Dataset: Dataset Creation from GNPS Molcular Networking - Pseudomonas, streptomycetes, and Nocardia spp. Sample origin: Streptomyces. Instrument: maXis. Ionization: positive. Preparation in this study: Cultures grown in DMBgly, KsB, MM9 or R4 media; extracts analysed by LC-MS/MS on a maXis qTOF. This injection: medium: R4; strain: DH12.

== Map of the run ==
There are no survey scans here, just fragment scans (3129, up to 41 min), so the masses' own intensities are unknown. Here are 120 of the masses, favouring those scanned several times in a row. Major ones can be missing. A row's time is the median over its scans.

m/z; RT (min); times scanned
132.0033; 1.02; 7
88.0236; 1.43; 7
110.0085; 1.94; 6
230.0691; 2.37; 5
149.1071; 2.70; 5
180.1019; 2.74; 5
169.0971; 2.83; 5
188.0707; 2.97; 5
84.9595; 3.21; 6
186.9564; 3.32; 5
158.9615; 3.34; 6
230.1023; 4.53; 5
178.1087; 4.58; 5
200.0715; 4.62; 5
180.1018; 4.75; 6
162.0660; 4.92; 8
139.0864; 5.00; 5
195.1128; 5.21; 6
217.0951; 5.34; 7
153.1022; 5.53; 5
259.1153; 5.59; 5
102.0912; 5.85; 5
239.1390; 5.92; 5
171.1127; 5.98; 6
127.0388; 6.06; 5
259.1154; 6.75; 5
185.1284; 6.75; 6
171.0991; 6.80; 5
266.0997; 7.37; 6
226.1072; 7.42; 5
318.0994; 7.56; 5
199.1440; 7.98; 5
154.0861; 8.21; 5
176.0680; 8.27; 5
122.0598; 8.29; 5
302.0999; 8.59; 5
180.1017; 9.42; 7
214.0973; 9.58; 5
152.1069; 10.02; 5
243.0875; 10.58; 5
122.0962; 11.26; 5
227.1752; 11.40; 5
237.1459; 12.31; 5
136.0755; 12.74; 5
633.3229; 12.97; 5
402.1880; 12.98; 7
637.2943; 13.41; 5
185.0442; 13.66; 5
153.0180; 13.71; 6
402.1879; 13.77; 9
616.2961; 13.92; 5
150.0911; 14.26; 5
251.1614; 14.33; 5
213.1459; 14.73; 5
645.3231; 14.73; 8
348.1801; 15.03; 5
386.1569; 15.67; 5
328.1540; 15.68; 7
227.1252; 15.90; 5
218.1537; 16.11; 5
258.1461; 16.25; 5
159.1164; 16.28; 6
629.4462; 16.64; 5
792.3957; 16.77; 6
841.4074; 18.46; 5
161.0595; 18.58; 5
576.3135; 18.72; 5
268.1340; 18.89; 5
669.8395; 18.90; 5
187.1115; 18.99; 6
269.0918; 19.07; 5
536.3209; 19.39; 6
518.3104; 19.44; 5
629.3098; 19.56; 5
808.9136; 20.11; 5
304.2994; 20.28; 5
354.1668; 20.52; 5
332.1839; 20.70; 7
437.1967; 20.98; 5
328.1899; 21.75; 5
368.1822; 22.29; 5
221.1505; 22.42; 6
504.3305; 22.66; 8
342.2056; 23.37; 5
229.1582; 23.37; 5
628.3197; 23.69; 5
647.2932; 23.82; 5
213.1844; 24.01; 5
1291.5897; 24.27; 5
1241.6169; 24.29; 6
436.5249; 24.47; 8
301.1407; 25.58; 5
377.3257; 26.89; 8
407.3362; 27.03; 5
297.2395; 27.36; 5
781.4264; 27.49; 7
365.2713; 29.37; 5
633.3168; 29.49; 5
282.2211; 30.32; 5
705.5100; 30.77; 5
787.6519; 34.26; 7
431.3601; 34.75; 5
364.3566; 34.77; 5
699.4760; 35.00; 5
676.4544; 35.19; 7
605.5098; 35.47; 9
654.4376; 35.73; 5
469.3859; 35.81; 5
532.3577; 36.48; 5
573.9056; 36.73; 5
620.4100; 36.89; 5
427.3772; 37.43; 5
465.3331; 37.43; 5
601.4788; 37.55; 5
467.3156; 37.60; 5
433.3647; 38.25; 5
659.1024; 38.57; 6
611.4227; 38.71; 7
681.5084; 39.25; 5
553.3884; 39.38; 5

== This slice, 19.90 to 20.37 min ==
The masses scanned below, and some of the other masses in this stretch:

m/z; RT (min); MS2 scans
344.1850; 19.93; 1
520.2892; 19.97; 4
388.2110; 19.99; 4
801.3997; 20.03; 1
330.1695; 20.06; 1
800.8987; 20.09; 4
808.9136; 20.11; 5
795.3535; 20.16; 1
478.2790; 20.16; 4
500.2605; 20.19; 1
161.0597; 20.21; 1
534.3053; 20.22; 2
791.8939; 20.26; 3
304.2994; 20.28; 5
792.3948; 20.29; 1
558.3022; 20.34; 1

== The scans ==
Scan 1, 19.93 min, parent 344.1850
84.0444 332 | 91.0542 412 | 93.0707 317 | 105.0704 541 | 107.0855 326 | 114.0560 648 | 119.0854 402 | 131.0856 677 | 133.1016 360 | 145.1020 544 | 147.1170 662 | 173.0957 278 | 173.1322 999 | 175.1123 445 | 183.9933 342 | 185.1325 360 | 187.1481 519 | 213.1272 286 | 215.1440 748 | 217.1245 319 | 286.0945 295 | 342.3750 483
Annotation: Ion formula C20H26NO4+; adduct and structure open.
Peak assignments: 84.0444: C4H6NO+; 91.0542: C7H7+; 93.0707: C7H9+; 105.0704: C8H9+; 107.0855: C8H11+; 114.0560: C5H8NO2+; 119.0854: C9H11+; 131.0856: C10H11+; 133.1016: C10H13+; 145.1020: C11H13+; 147.1170: C11H15+; 173.0957: C12H13O+; 173.1322: C13H17+; 175.1123: C12H15O+; 185.1325: C14H17+; 187.1481: C14H19+; 213.1272: C15H17O+; 215.1440: C15H19O+

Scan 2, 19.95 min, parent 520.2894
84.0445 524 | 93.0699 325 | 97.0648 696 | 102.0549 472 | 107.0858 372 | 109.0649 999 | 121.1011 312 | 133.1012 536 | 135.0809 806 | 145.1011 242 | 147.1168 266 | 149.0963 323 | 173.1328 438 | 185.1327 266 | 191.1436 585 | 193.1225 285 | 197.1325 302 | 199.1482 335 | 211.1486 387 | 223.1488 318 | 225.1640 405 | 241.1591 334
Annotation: Candidate ion formulas, none certain: C28H42NO8+ 0.85. Under C28H42NO8+: fragment formulas: 241.1591 C17H21O+, 225.1640 C17H21+, 223.1488 C17H19+, 211.1486 C16H19+, 199.1482 C15H19+, 197.1325 C15H17+, 193.1225 C12H17O2+, 191.1436 C13H19O+, 185.1327 C14H17+, 173.1328 C13H17+, 149.0963 C10H13O+, 147.1168 C11H15+, 145.1011 C11H13+, 135.0809 C9H11O+, 133.1012 C10H13+, 121.1011 C9H13+, 109.0649 C7H9O+, 107.0858 C8H11+, 97.0648 C6H9O+, 93.0699 C7H9+. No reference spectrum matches.

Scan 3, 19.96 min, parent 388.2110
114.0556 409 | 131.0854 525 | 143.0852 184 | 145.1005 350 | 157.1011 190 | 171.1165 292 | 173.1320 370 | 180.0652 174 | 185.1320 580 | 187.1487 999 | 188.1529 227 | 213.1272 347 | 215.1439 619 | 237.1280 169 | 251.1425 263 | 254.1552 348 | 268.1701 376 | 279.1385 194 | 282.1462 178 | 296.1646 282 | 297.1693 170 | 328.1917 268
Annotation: Ion formula C22H30NO5+; adduct and structure open.
Peak assignments: 114.0556: C5H8NO2+; 131.0854: C10H11+; 143.0852: C11H11+; 145.1005: C11H13+; 157.1011: C12H13+; 171.1165: C13H15+; 173.1320: C13H17+; 180.0652: C9H10NO3+; 185.1320: C14H17+; 187.1487: C14H19+; 213.1272: C15H17O+; 215.1439: C15H19O+; 237.1280: C17H17O+; 251.1425: C18H19O+; 254.1552: C17H20NO+; 268.1701: C18H22NO+; 279.1385: C19H19O2+; 282.1462: C15H22O5+•; 296.1646: C19H22NO2+ loss of C3H8O3; 297.1693: C16H25O5+ loss of C6H5N; 328.1917: C20H26NO3+ loss of C2H4O2

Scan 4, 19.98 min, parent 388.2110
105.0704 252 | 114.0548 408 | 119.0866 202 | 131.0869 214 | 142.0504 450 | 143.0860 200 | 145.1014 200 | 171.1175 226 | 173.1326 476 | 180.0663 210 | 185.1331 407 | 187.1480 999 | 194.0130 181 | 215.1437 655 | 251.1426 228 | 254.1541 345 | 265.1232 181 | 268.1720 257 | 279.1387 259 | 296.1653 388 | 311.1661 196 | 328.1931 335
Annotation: Ion formula C22H30NO5+; adduct and structure open.
Peak assignments: 105.0704: C8H9+; 114.0548: C5H8NO2+; 119.0866: C9H11+; 142.0504: C6H8NO3+; 143.0860: C11H11+; 145.1014: C11H13+; 171.1175: C13H15+; 173.1326: C13H17+; 180.0663: C9H10NO3+; 185.1331: C14H17+; 187.1480: C14H19+; 215.1437: C15H19O+; 251.1426: C18H19O+; 254.1541: C17H20NO+; 279.1387: C19H19O2+; 296.1653: C19H22NO2+ loss of C3H8O3

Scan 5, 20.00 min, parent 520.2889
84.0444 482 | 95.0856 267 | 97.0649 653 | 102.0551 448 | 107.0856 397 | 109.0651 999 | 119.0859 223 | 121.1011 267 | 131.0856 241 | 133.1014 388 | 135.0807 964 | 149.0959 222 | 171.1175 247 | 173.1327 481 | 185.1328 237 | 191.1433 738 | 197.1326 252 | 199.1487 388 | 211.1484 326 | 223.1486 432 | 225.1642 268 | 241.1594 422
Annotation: Candidate ion formulas, none certain: C28H42NO8+ 0.72. Under C28H42NO8+: assigned ions: 241.1594 C17H21O+, 225.1642 C17H21+, 223.1486 C17H19+, 211.1484 C16H19+, 199.1487 C15H19+, 197.1326 C15H17+, 191.1433 C13H19O+, 185.1328 C14H17+, 173.1327 C13H17+, 171.1175 C13H15+, 149.0959 C10H13O+, 135.0807 C9H11O+, 133.1014 C10H13+, 131.0856 C10H11+, 121.1011 C9H13+, 119.0859 C9H11+, 109.0651 C7H9O+, 107.0856 C8H11+, 97.0649 C6H9O+, 95.0856 C7H11+. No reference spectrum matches.

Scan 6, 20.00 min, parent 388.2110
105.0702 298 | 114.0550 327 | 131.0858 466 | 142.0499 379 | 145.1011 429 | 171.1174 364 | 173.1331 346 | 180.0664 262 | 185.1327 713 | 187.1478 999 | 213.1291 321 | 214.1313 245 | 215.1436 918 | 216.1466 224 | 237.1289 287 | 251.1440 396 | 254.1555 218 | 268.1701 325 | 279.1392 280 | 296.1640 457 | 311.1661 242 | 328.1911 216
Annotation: Ion formula C22H30NO5+; adduct and structure open.
Peak assignments: 105.0702: C8H9+; 114.0550: C5H8NO2+; 131.0858: C10H11+; 142.0499: C6H8NO3+; 145.1011: C11H13+; 171.1174: C13H15+; 173.1331: C13H17+; 180.0664: C9H10NO3+; 185.1327: C14H17+; 187.1478: C14H19+; 215.1436: C15H19O+; 251.1440: C18H19O+; 268.1701: C18H22NO+; 279.1392: C19H19O2+; 296.1640: C19H22NO2+ loss of C3H8O3; 311.1661: C20H23O3+ loss of C2H7NO2; 328.1911: C20H26NO3+ loss of C2H4O2

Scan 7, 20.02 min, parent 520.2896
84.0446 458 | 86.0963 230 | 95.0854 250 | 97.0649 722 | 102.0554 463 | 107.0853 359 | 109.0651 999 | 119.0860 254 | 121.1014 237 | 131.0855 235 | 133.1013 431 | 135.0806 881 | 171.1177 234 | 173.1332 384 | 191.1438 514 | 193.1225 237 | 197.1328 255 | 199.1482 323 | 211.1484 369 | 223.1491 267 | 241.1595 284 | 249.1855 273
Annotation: Candidate ion formulas, none certain: C28H42NO8+ 0.85. Under C28H42NO8+: fragment formulas: 249.1855 C16H25O2+, 241.1595 C17H21O+, 223.1491 C17H19+, 211.1484 C16H19+, 199.1482 C15H19+, 197.1328 C15H17+, 193.1225 C12H17O2+, 191.1438 C13H19O+, 173.1332 C13H17+, 171.1177 C13H15+, 135.0806 C9H11O+, 133.1013 C10H13+, 131.0855 C10H11+, 121.1014 C9H13+, 119.0860 C9H11+, 109.0651 C7H9O+, 107.0853 C8H11+, 97.0649 C6H9O+, 95.0854 C7H11+. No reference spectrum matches.

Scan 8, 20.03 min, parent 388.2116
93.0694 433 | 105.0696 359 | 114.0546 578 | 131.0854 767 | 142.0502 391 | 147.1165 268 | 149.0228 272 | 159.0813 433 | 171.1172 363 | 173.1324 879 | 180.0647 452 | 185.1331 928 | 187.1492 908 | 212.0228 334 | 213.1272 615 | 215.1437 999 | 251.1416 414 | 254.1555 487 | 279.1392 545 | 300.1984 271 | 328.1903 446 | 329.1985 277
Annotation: Ion formula C22H30NO5+; adduct and structure open.
Peak assignments: 93.0694: C7H9+; 105.0696: C8H9+; 114.0546: C5H8NO2+; 131.0854: C10H11+; 142.0502: C6H8NO3+; 147.1165: C11H15+; 149.0228: C8H5O3+; 159.0813: C11H11O+; 171.1172: C13H15+; 173.1324: C13H17+; 185.1331: C14H17+; 187.1492: C14H19+; 213.1272: C15H17O+; 215.1437: C15H19O+; 254.1555: C17H20NO+; 279.1392: C19H19O2+; 328.1903: C20H26NO3+ loss of C2H4O2; 329.1985: C20H27NO3+•

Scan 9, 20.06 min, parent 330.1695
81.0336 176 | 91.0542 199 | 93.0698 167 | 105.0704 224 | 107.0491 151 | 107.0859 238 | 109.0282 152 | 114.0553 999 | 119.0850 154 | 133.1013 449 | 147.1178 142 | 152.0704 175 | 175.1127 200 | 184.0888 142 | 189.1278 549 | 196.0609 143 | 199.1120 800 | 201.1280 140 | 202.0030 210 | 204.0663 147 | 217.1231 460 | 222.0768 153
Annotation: C19H24NO4+; most likely C19H23NO4 as [M+H]+. No structure assigned.
Peak assignments: 81.0336: C5H5O+; 91.0542: C7H7+; 93.0698: C7H9+; 105.0704: C8H9+; 107.0491: C7H7O+; 107.0859: C8H11+; 109.0282: C6H5O2+; 114.0553: C5H8NO2+; 119.0850: C9H11+; 133.1013: C10H13+; 147.1178: C11H15+; 152.0704: C8H10NO2+; 175.1127: C12H15O+; 184.0888: C13H12O+•; 189.1278: C13H17O+; 196.0609: C9H10NO4+; 199.1120: C14H15O+; 201.1280: C14H17O+; 204.0663: C11H10NO3+; 217.1231: C14H17O2+; 222.0768: C11H12NO4+

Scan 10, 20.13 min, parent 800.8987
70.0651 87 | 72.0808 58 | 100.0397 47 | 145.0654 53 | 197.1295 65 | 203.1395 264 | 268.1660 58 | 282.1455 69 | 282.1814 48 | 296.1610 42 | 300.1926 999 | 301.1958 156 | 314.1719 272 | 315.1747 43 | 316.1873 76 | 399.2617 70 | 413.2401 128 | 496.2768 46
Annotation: Fragments with one fitting formula: 72.0808 C4H10N+, 70.0651 C4H8N+. No formula scored well. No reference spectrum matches.

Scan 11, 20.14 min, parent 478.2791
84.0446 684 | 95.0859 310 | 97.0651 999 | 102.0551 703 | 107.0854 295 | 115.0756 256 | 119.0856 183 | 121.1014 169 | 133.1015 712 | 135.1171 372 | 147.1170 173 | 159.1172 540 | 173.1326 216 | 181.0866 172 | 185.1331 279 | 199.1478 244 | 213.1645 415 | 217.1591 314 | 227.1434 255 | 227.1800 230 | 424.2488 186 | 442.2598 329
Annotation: C26H40NO7+; most likely C26H39NO7 as [M+H]+. No structure assigned.
Peak assignments: 84.0446: C4H6NO+; 95.0859: C7H11+; 97.0651: C6H9O+; 102.0551: C4H8NO2+; 107.0854: C8H11+; 115.0756: C6H11O2+; 119.0856: C9H11+; 121.1014: C9H13+; 133.1015: C10H13+; 135.1171: C10H15+; 147.1170: C11H15+; 159.1172: C12H15+; 173.1326: C13H17+; 181.0866: C10H13O3+; 185.1331: C14H17+; 199.1478: C15H19+; 213.1645: C16H21+; 217.1591: C15H21O+; 227.1434: C16H19O+; 227.1800: C17H23+; 424.2488: C26H34NO4+ loss of 3 H2O; 442.2598: C26H36NO5+ loss of 2 H2O

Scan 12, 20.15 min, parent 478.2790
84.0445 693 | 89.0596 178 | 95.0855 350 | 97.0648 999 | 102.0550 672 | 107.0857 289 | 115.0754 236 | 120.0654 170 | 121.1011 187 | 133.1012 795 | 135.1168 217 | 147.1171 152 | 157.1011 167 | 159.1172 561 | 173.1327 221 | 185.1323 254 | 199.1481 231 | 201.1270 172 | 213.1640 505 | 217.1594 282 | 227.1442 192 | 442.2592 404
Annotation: C26H40NO7+; most likely C26H39NO7 as [M+H]+. No structure assigned.
Peak assignments: 84.0445: C4H6NO+; 95.0855: C7H11+; 97.0648: C6H9O+; 102.0550: C4H8NO2+; 107.0857: C8H11+; 115.0754: C6H11O2+; 120.0654: C4H10NO3+; 121.1011: C9H13+; 133.1012: C10H13+; 135.1168: C10H15+; 147.1171: C11H15+; 157.1011: C12H13+; 159.1172: C12H15+; 173.1327: C13H17+; 185.1323: C14H17+; 199.1481: C15H19+; 201.1270: C14H17O+; 213.1640: C16H21+; 217.1594: C15H21O+; 227.1442: C16H19O+; 442.2592: C26H36NO5+ loss of 2 H2O

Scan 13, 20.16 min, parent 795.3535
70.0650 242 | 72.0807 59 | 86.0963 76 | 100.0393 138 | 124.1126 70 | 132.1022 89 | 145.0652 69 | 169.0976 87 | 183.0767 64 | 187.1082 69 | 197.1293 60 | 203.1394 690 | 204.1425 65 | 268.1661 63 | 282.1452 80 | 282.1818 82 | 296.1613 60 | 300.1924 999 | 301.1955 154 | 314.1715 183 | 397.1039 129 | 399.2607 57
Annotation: Fragments with one fitting formula: 169.0976 C8H13N2O2+, 132.1022 C6H14NO2+, 124.1126 C8H14N+, 100.0393 C4H6NO2+, 86.0963 C5H12N+, 72.0807 C4H10N+, 70.0650 C4H8N+. Possible markers: 70.0650 (proline immonium). No formula scored well. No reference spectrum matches.

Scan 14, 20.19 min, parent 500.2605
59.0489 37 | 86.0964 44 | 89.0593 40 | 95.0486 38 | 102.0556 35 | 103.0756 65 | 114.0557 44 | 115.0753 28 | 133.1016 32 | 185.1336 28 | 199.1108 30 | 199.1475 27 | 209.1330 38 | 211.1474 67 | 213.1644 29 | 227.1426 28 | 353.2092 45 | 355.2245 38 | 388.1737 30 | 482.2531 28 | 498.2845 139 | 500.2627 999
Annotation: Elutes with scan 11, and the two masses fit one molecule, C26H39NO7, as [M+H]+ there and [M+Na]+ here. The ion is then C26H39NNaO7+.
Peak assignments: 59.0489: C3H7O+; 86.0964: C5H12N+; 95.0486: C6H7O+; 102.0556: C4H8NO2+; 103.0756: C5H11O2+; 114.0557: C5H8NO2+; 115.0753: C6H11O2+; 133.1016: C10H13+; 185.1336: C14H17+; 209.1330: C16H17+; 213.1644: C16H21+; 227.1426: C16H19O+; 353.2092: C21H30NaO3+; 355.2245: C21H32NaO3+; 388.1737: C19H27NNaO6+; 482.2531: C26H37NNaO6+ loss of H2O; 500.2627: precursor

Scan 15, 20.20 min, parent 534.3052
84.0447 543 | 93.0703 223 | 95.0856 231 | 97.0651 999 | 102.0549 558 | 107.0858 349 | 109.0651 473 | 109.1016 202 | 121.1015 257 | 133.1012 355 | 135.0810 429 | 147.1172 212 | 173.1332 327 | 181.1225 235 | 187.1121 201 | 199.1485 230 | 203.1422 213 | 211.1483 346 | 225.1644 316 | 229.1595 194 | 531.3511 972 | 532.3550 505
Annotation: Ion formula probably C29H44NO8+.
Peak assignments: 84.0447: C4H6NO+; 93.0703: C7H9+; 95.0856: C7H11+; 97.0651: C6H9O+; 102.0549: C4H8NO2+; 107.0858: C8H11+; 109.0651: C7H9O+; 109.1016: C8H13+; 121.1015: C9H13+; 133.1012: C10H13+; 135.0810: C9H11O+; 147.1172: C11H15+; 173.1332: C13H17+; 181.1225: C11H17O2+; 187.1121: C13H15O+; 199.1485: C15H19+; 211.1483: C16H19+; 225.1644: C17H21+; 229.1595: C16H21O+

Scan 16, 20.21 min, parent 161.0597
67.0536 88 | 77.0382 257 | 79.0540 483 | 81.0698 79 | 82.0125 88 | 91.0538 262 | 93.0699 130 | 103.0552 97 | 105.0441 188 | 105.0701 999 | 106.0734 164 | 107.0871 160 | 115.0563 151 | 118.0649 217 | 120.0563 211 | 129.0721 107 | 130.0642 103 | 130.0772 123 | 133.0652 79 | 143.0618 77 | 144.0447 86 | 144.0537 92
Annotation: Ion formula C10H9O2+; adduct and structure open.
Peak assignments: 77.0382: C6H5+ loss of C4H4O2; 79.0540: C6H7+ loss of C4H2O2; 91.0538: C7H7+ loss of C3H2O2; 103.0552: C8H7+ loss of C2H2O2; 105.0701: C8H9+ loss of C2O2; 120.0563: C8H8O+•; 133.0652: C9H9O+ loss of CO
Ranked candidates for C10H8O2 [M+H]+: 7-Methylcoumarin, Cc1ccc2ccc(=O)oc2c1, p=17%; 4-Methylcoumarin, Cc1cc(=O)oc2ccccc12, p=4%; 6-Methylcoumarin, Cc1ccc2oc(=O)ccc2c1, p=3%; not listed, p=76%

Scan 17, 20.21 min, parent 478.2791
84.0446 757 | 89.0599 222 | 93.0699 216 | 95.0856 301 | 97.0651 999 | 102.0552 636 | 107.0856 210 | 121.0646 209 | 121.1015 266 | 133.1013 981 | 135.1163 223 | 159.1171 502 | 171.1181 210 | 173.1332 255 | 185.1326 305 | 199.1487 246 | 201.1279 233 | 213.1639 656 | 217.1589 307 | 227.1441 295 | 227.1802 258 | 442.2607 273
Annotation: C26H40NO7+; most likely C26H39NO7 as [M+H]+. No structure assigned.
Peak assignments: 84.0446: C4H6NO+; 93.0699: C7H9+; 95.0856: C7H11+; 97.0651: C6H9O+; 102.0552: C4H8NO2+; 107.0856: C8H11+; 121.0646: C8H9O+; 121.1015: C9H13+; 133.1013: C10H13+; 135.1163: C10H15+; 159.1171: C12H15+; 171.1181: C13H15+; 173.1332: C13H17+; 185.1326: C14H17+; 199.1487: C15H19+; 201.1279: C14H17O+; 213.1639: C16H21+; 217.1589: C15H21O+; 227.1441: C16H19O+; 227.1802: C17H23+; 442.2607: C26H36NO5+ loss of 2 H2O

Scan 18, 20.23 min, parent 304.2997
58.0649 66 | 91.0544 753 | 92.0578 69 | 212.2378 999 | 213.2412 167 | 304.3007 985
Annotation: [M]+ of C21H38N: Benzododecinium, CCCCCCCCCCCC[N+](C)(C)Cc1ccccc1, or an isomer much like it.
Peak assignments: 58.0649: C3H8N+; 91.0544: C7H7+; 212.2378: C14H30N+ loss of C7H8; 304.3007: precursor

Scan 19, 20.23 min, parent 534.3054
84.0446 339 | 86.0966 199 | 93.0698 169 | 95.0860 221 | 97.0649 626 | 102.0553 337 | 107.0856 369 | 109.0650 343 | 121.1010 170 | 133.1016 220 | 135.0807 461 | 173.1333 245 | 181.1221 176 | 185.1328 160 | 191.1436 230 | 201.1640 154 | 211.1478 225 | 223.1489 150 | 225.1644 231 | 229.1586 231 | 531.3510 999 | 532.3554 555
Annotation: Ion formula probably C29H44NO8+.
Peak assignments: 84.0446: C4H6NO+; 86.0966: C5H12N+; 93.0698: C7H9+; 95.0860: C7H11+; 97.0649: C6H9O+; 102.0553: C4H8NO2+; 107.0856: C8H11+; 109.0650: C7H9O+; 121.1010: C9H13+; 133.1016: C10H13+; 135.0807: C9H11O+; 173.1333: C13H17+; 181.1221: C11H17O2+; 185.1328: C14H17+; 191.1436: C13H19O+; 201.1640: C15H21+; 211.1478: C16H19+; 223.1489: C17H19+; 225.1644: C17H21+; 229.1586: C16H21O+

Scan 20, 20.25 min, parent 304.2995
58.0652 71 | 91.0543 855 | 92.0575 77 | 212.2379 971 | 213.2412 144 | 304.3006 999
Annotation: [M]+ of C21H38N: Benzododecinium, CCCCCCCCCCCC[N+](C)(C)Cc1ccccc1, or an isomer much like it.
Peak assignments: 58.0652: C3H8N+; 91.0543: C7H7+; 212.2379: C14H30N+ loss of C7H8; 304.3006: precursor

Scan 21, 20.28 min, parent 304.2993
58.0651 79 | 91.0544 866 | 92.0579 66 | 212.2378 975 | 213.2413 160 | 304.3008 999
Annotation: [M]+ of C21H38N: Benzododecinium, CCCCCCCCCCCC[N+](C)(C)Cc1ccccc1, or an isomer much like it.
Peak assignments: 58.0651: C3H8N+; 91.0544: C7H7+; 212.2378: C14H30N+ loss of C7H8; 304.3008: precursor

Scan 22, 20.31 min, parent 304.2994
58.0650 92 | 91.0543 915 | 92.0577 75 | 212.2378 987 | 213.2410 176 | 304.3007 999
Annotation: Ion formula C21H38N+; adduct and structure open. Class: Benzene and substituted derivatives.
Peak assignments: 58.0650: C3H8N+; 91.0543: C7H7+; 212.2378: C14H30N+ loss of C7H8; 304.3007: precursor

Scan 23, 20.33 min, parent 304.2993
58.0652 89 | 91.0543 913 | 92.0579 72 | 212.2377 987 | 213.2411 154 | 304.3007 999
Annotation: [M]+ of C21H38N: Benzododecinium, CCCCCCCCCCCC[N+](C)(C)Cc1ccccc1, or an isomer much like it. Class: Benzene and substituted derivatives.
Peak assignments: 58.0652: C3H8N+; 91.0543: C7H7+; 212.2377: C14H30N+ loss of C7H8; 304.3007: precursor

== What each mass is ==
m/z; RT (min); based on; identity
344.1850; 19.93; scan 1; C20H26NO4+
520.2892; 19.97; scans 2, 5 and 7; unlabelled
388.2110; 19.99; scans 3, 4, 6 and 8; C22H30NO5+
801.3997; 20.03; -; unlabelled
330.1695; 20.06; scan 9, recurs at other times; probably C19H23NO4 [M+H]+ (perhaps background, or a peak's tail)
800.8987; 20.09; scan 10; unlabelled
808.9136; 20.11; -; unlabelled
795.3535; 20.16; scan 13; unlabelled
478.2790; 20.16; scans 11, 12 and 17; probably C26H39NO7 [M+H]+
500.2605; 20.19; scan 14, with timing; probably [M+Na]+ of the molecule that gives 478.2790 (C26H39NO7)
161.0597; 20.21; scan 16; C10H9O2+
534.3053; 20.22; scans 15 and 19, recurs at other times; tentatively C29H44NO8+ (perhaps background, or a peak's tail)
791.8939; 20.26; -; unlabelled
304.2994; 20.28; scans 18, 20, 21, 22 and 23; Benzododecinium or an isomer, C21H38N [M]+, usually a lab contaminant
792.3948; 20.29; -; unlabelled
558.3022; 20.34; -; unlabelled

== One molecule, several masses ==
- At 20.16 min, 2 masses probably come from one molecule, C26H39NO7: 478.2790 [M+H]+ and 500.2605 [M+Na]+.